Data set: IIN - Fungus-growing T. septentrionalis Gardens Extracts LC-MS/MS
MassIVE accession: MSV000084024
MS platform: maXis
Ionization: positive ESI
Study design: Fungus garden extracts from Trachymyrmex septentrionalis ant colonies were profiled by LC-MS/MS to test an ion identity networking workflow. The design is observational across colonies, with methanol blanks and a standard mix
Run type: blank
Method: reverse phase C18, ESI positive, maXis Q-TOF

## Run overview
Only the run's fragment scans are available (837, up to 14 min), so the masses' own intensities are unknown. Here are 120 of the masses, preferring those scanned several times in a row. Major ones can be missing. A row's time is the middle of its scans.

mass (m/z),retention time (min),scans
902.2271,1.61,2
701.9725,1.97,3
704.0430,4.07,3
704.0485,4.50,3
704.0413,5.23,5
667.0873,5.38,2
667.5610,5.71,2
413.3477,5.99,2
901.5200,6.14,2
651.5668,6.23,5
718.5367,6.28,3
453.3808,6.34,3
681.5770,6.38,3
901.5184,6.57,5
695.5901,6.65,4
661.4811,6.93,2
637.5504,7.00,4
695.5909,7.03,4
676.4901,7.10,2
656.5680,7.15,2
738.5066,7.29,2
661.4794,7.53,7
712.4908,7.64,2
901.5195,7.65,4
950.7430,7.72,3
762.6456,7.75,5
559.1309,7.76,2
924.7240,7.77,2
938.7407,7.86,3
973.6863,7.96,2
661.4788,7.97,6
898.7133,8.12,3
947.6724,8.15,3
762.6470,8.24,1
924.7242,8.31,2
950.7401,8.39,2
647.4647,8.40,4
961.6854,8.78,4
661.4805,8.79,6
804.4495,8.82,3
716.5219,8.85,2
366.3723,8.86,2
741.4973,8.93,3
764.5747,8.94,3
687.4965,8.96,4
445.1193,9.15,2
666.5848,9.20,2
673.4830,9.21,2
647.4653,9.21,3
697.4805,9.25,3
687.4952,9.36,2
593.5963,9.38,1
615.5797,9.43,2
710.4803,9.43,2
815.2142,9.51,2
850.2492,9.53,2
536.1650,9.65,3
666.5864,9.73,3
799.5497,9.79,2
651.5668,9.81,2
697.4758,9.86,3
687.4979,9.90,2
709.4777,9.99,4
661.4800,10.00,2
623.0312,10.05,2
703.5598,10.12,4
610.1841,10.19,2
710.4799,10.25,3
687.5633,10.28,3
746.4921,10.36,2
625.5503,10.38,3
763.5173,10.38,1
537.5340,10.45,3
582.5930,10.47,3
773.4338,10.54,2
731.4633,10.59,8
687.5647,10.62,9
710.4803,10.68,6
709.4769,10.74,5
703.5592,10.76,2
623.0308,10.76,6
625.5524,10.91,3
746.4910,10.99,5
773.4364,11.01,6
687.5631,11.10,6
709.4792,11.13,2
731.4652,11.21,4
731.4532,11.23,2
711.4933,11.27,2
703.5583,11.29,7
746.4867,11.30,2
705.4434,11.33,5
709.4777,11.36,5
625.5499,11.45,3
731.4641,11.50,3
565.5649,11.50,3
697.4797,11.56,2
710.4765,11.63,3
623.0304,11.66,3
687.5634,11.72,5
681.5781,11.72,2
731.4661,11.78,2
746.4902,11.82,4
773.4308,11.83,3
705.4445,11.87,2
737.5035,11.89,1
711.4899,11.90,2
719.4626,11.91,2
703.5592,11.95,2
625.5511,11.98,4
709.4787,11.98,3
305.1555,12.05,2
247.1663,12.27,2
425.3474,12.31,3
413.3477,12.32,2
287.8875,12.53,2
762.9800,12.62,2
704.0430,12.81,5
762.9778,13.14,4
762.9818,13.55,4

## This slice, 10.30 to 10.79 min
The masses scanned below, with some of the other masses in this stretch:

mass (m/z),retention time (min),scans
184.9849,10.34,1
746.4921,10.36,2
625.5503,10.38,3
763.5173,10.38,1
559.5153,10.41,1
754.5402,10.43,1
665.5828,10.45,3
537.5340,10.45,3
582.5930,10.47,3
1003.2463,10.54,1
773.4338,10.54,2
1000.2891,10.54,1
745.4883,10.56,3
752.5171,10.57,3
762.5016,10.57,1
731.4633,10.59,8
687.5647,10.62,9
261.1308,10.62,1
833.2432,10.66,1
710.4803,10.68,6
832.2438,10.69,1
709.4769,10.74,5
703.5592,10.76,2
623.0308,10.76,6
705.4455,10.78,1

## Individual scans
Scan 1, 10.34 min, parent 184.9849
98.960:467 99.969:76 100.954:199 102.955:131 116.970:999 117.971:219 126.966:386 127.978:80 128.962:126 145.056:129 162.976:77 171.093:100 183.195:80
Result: Reads as inorganic or metal-containing ion. (p = 0.80)

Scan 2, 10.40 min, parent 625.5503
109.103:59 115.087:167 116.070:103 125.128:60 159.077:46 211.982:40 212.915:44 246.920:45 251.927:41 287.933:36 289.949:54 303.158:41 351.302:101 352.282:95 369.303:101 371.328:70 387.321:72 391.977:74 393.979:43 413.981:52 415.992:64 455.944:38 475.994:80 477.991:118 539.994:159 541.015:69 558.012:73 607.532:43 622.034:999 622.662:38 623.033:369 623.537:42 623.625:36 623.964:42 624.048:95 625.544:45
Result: Tentative composition C37H73N2O5+. Much of the strong signal is not assigned to this ion.

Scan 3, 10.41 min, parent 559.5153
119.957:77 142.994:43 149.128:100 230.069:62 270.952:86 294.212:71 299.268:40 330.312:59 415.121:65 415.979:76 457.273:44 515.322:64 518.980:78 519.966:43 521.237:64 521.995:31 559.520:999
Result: Ion formula C34H68N2NaO2+; adduct and structure open. This ion alone may not settle the call.

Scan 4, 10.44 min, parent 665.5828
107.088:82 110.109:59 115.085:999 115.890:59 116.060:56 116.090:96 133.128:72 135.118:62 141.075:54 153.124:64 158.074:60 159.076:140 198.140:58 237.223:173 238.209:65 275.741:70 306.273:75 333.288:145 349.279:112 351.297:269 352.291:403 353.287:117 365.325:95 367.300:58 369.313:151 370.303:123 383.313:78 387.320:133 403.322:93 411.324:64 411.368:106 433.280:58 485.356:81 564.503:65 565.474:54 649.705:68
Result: Tentative composition C40H77N2O5+.

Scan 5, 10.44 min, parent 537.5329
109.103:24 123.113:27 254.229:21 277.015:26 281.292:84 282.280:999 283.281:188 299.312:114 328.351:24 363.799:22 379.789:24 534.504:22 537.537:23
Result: Likely N-[2-(hexadecanoylamino)ethyl]hexadecanamide, CCCCCCCCCCCCCCCC(=O)NCCNC(=O)CCCCCCCCCCCCCCC or a close isomer (C34H68N2O2, [M+H]+). (p = 0.72).
Peaks: 282.280 C18H36NO+; 537.537 precursor

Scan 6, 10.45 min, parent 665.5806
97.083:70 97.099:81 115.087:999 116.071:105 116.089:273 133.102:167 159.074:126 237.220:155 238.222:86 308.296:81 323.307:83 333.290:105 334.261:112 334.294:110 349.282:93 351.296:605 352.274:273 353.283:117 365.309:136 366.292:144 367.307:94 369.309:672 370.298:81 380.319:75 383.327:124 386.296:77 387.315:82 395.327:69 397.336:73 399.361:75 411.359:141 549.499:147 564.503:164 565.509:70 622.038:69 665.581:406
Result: Tentative composition C40H77N2O5+. (p = 0.58).
Possible structures for C40H76N2O5 [M+H]+ (probability): CCCCCCCCCC=CCCCCCCCC(=O)OC(CCCCCCCC)CCCCCCC(=O)NC(CCCN)C(=O)O 0.16; CCCCCCCCCCCCCC(CC(=O)NC(CCCN)C(=O)O)OC(=O)CCCCCCCCCC1CC1CCCCCC 0.12; not listed 0.72
Peaks: 115.087 C5H11N2O+; 116.071 C5H10NO2+; 133.102 C10H13+; 237.220 C16H29O+; 308.296 C20H38NO+; 323.307 C20H39N2O+; 333.290 C21H37N2O+; 334.294 C18H40NO4+; 353.283 C25H37O+; 369.309 C21H41N2O3+; 383.327 C22H43N2O3+; 395.327 C23H43N2O3+; 411.359 C24H47N2O3+; 665.581 precursor

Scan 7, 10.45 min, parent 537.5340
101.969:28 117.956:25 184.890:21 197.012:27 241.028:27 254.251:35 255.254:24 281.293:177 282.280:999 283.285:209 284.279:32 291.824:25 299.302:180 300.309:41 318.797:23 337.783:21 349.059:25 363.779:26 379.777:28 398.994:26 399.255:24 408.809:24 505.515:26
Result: [M+H]+ of C34H68N2O2; a weak lead is N-[2-(hexadecanoylamino)ethyl]hexadecanamide, CCCCCCCCCCCCCCCC(=O)NCCNC(=O)CCCCCCCCCCCCCCC or something close to it. This scan alone may not settle the call. (p = 0.70).
Peaks: 281.293 C18H37N2+; 282.280 C18H36NO+

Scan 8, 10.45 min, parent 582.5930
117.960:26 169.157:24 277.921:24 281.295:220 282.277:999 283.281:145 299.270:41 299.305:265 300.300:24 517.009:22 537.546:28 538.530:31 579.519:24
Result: [M+NH4]+ of C36H72N2O2; a weak lead is N-[2-(hexadecanoylamino)ethyl]octadecanamide, CCCCCCCCCCCCCCCCCC(=O)NCCNC(=O)CCCCCCCCCCCCCCC or something close to it. (p = 0.69).
Peaks: 281.295 C18H37N2+; 282.277 C18H36NO+; 299.270 C17H35N2O2+; 299.305 C18H39N2O+

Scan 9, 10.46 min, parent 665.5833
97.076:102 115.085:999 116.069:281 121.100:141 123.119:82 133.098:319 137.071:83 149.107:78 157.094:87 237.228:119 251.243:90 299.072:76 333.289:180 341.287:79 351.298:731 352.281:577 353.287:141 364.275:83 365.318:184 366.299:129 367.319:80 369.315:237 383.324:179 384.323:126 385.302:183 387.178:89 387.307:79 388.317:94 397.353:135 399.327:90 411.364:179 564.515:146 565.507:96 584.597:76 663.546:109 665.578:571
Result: Ion C40H77N2O5+, likely [M+H]+ of C40H76N2O5; structure open. (p = 0.74). Likely class: Carboxylic acids and derivatives.
Possible structures for C40H76N2O5 [M+H]+ (probability): CCCCCCCCCC=CCCCCCCCC(=O)OC(CCCCCCCC)CCCCCCC(=O)NC(CCCN)C(=O)O 0.29; CCCCCCCCC=CCCCCCCCC(=O)OC(CCCCCCCC)CCCCCCCC(=O)NC(CCCN)C(=O)O 0.07; CCCCCCC=CCCCCCCCC(=O)OC(CCCCCCCCCC)CCCCCCCC(=O)NC(CCCN)C(=O)O 0.05; CCCCCCCCCCCCCC(CC(=O)NC(CCCN)C(=O)O)OC(=O)CCCCCCCCCC1CC1CCCCCC 0.05; CCCCCCCCC=CCCCC(CCCCCCCC(=O)NC(CCCN)C(=O)O)OC(=O)CCCCCCCCCCCC 0.04; not listed 0.50
Peaks: 97.076 C5H9N2+; 121.100 C9H13+; 133.098 C5H13N2O2+; 137.071 C7H9N2O+; 149.107 C9H13N2+; 333.289 C21H37N2O+; 351.298 C21H39N2O2+; 352.281 C21H38NO3+; 366.299 C22H40NO3+; 367.319 C23H43O3+; 383.324 C22H43N2O3+; 387.307 C22H43O5+; 564.515 C39H66NO+; 565.507 C38H65N2O+; 665.578 precursor

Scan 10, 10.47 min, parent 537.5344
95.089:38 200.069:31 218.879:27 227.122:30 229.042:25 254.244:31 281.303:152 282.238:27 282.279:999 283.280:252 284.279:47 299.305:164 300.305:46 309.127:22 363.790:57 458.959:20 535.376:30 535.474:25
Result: [M+H]+ of C34H68N2O2; a weak lead is N-[2-(hexadecanoylamino)ethyl]hexadecanamide, CCCCCCCCCCCCCCCC(=O)NCCNC(=O)CCCCCCCCCCCCCCC or something close to it. This scan alone may not settle the call. (p = 0.59).
Peaks: 282.279 C18H36NO+; 299.305 C18H39N2O+

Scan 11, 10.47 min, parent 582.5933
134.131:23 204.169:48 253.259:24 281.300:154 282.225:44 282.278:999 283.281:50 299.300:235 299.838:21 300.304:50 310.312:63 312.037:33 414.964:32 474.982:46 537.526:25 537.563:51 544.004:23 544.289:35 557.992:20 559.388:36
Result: [M+NH4]+ of C36H72N2O2; a weak lead is N-[2-(hexadecanoylamino)ethyl]octadecanamide, CCCCCCCCCCCCCCCCCC(=O)NCCNC(=O)CCCCCCCCCCCCCCC or something close to it. (p = 0.68).
Peaks: 204.169 C9H22N3O2+; 282.278 C18H36NO+; 310.312 C20H40NO+

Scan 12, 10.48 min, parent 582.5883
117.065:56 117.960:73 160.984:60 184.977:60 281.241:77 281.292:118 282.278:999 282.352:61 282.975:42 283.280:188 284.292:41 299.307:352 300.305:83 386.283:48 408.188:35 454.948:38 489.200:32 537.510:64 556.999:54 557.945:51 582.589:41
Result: [M+NH4]+ of C36H72N2O2; a weak lead is N-[2-(hexadecanoylamino)ethyl]octadecanamide, CCCCCCCCCCCCCCCCCC(=O)NCCNC(=O)CCCCCCCCCCCCCCC or something close to it. This scan alone may not settle the call. (p = 0.67).
Peaks: 117.065 C4H9N2O2+; 282.278 C18H36NO+; 299.307 C18H39N2O+; 582.589 precursor

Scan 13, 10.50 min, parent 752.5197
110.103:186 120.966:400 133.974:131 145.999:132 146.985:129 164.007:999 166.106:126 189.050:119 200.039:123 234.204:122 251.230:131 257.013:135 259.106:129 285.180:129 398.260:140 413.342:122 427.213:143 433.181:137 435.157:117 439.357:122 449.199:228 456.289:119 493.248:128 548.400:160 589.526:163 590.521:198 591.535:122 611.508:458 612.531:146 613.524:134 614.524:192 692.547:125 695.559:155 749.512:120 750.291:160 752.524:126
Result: Tentative composition C40H76NNaO8P+.

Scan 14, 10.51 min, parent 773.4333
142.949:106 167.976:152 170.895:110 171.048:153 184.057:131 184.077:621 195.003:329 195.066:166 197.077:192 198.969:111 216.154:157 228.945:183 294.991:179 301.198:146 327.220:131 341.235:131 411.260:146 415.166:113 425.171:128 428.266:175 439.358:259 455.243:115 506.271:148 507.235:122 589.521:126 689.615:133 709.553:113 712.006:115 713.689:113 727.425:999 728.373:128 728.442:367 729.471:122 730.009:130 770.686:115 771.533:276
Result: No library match. No formula scored well. Losses from the precursor: C2H7N to 728.373, CH2O2 to 727.425.

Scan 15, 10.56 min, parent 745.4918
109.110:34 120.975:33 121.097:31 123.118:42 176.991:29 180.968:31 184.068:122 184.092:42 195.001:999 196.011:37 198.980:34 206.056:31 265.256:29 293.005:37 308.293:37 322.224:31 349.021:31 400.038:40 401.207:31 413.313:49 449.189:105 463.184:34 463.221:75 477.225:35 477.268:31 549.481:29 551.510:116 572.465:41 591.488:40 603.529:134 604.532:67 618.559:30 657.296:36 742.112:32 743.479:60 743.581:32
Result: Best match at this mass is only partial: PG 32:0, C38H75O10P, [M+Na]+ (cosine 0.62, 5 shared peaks). No formula scored well.

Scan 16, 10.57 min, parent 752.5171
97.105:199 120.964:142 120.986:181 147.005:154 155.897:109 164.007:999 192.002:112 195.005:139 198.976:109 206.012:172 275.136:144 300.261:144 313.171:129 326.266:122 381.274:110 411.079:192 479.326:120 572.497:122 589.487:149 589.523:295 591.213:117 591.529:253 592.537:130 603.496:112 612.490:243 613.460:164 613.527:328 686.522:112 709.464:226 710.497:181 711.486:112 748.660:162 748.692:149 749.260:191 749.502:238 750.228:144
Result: Tentative composition C40H76NNaO8P+.
Peaks: 164.007 C2H8NNaO4P+; 192.002 C3H8NNaO5P+; 198.976 C5H5NaO5P+; 589.523 C38H69O4+ (C2H7NNaO4P lost)

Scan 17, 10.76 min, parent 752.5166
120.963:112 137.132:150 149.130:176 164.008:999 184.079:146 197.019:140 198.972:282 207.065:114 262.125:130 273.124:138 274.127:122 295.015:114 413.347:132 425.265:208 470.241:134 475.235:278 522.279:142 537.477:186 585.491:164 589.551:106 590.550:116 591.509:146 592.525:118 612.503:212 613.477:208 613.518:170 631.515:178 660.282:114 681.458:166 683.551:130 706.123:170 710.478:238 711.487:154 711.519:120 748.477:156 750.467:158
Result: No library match. Formula candidates: C40H76NNaO8P+ 0.09.

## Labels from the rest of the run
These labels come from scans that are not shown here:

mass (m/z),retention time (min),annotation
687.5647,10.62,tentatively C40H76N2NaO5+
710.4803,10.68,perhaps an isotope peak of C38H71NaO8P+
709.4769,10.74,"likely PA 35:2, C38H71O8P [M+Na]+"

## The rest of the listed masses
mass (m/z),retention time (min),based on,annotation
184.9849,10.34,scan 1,probably an inorganic or metal-containing ion
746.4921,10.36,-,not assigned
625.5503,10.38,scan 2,tentatively C37H73N2O5+ (the spectrum may be mixed)
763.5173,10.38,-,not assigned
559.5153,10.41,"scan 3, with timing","probably [M+Na]+ of the molecule that gives 537.5340 (likely N-[2-(hexadecanoylamino)ethyl]hexadecanamide or an isomer), usually a lab contaminant"
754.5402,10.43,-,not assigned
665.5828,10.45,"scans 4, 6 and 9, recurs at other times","probably C40H76N2O5 [M+H]+ (perhaps background, or a peak's tail)"
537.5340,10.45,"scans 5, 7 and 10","likely N-[2-(hexadecanoylamino)ethyl]hexadecanamide or an isomer, C34H68N2O2 [M+H]+, usually a lab contaminant"
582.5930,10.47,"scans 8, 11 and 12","tentatively N-[2-(hexadecanoylamino)ethyl]octadecanamide or an isomer, C36H72N2O2 [M+NH4]+, usually a lab contaminant"
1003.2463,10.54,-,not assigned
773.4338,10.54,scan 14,not assigned
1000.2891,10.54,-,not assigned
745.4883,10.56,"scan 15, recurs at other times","not assigned (perhaps background, or a peak's tail)"
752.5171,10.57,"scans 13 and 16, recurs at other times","tentatively C40H76NNaO8P+ (perhaps background, or a peak's tail)"
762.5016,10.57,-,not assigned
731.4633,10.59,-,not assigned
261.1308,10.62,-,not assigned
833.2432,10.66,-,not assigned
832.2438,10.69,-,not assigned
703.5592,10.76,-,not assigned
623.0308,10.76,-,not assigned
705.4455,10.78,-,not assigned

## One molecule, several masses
- At 10.45 min, 2 masses probably come from one molecule, likely N-[2-(hexadecanoylamino)ethyl]hexadecanamide or an isomer (C34H68N2O2), usually a lab contaminant: 537.5340 [M+H]+ and 559.5153 [M+Na]+.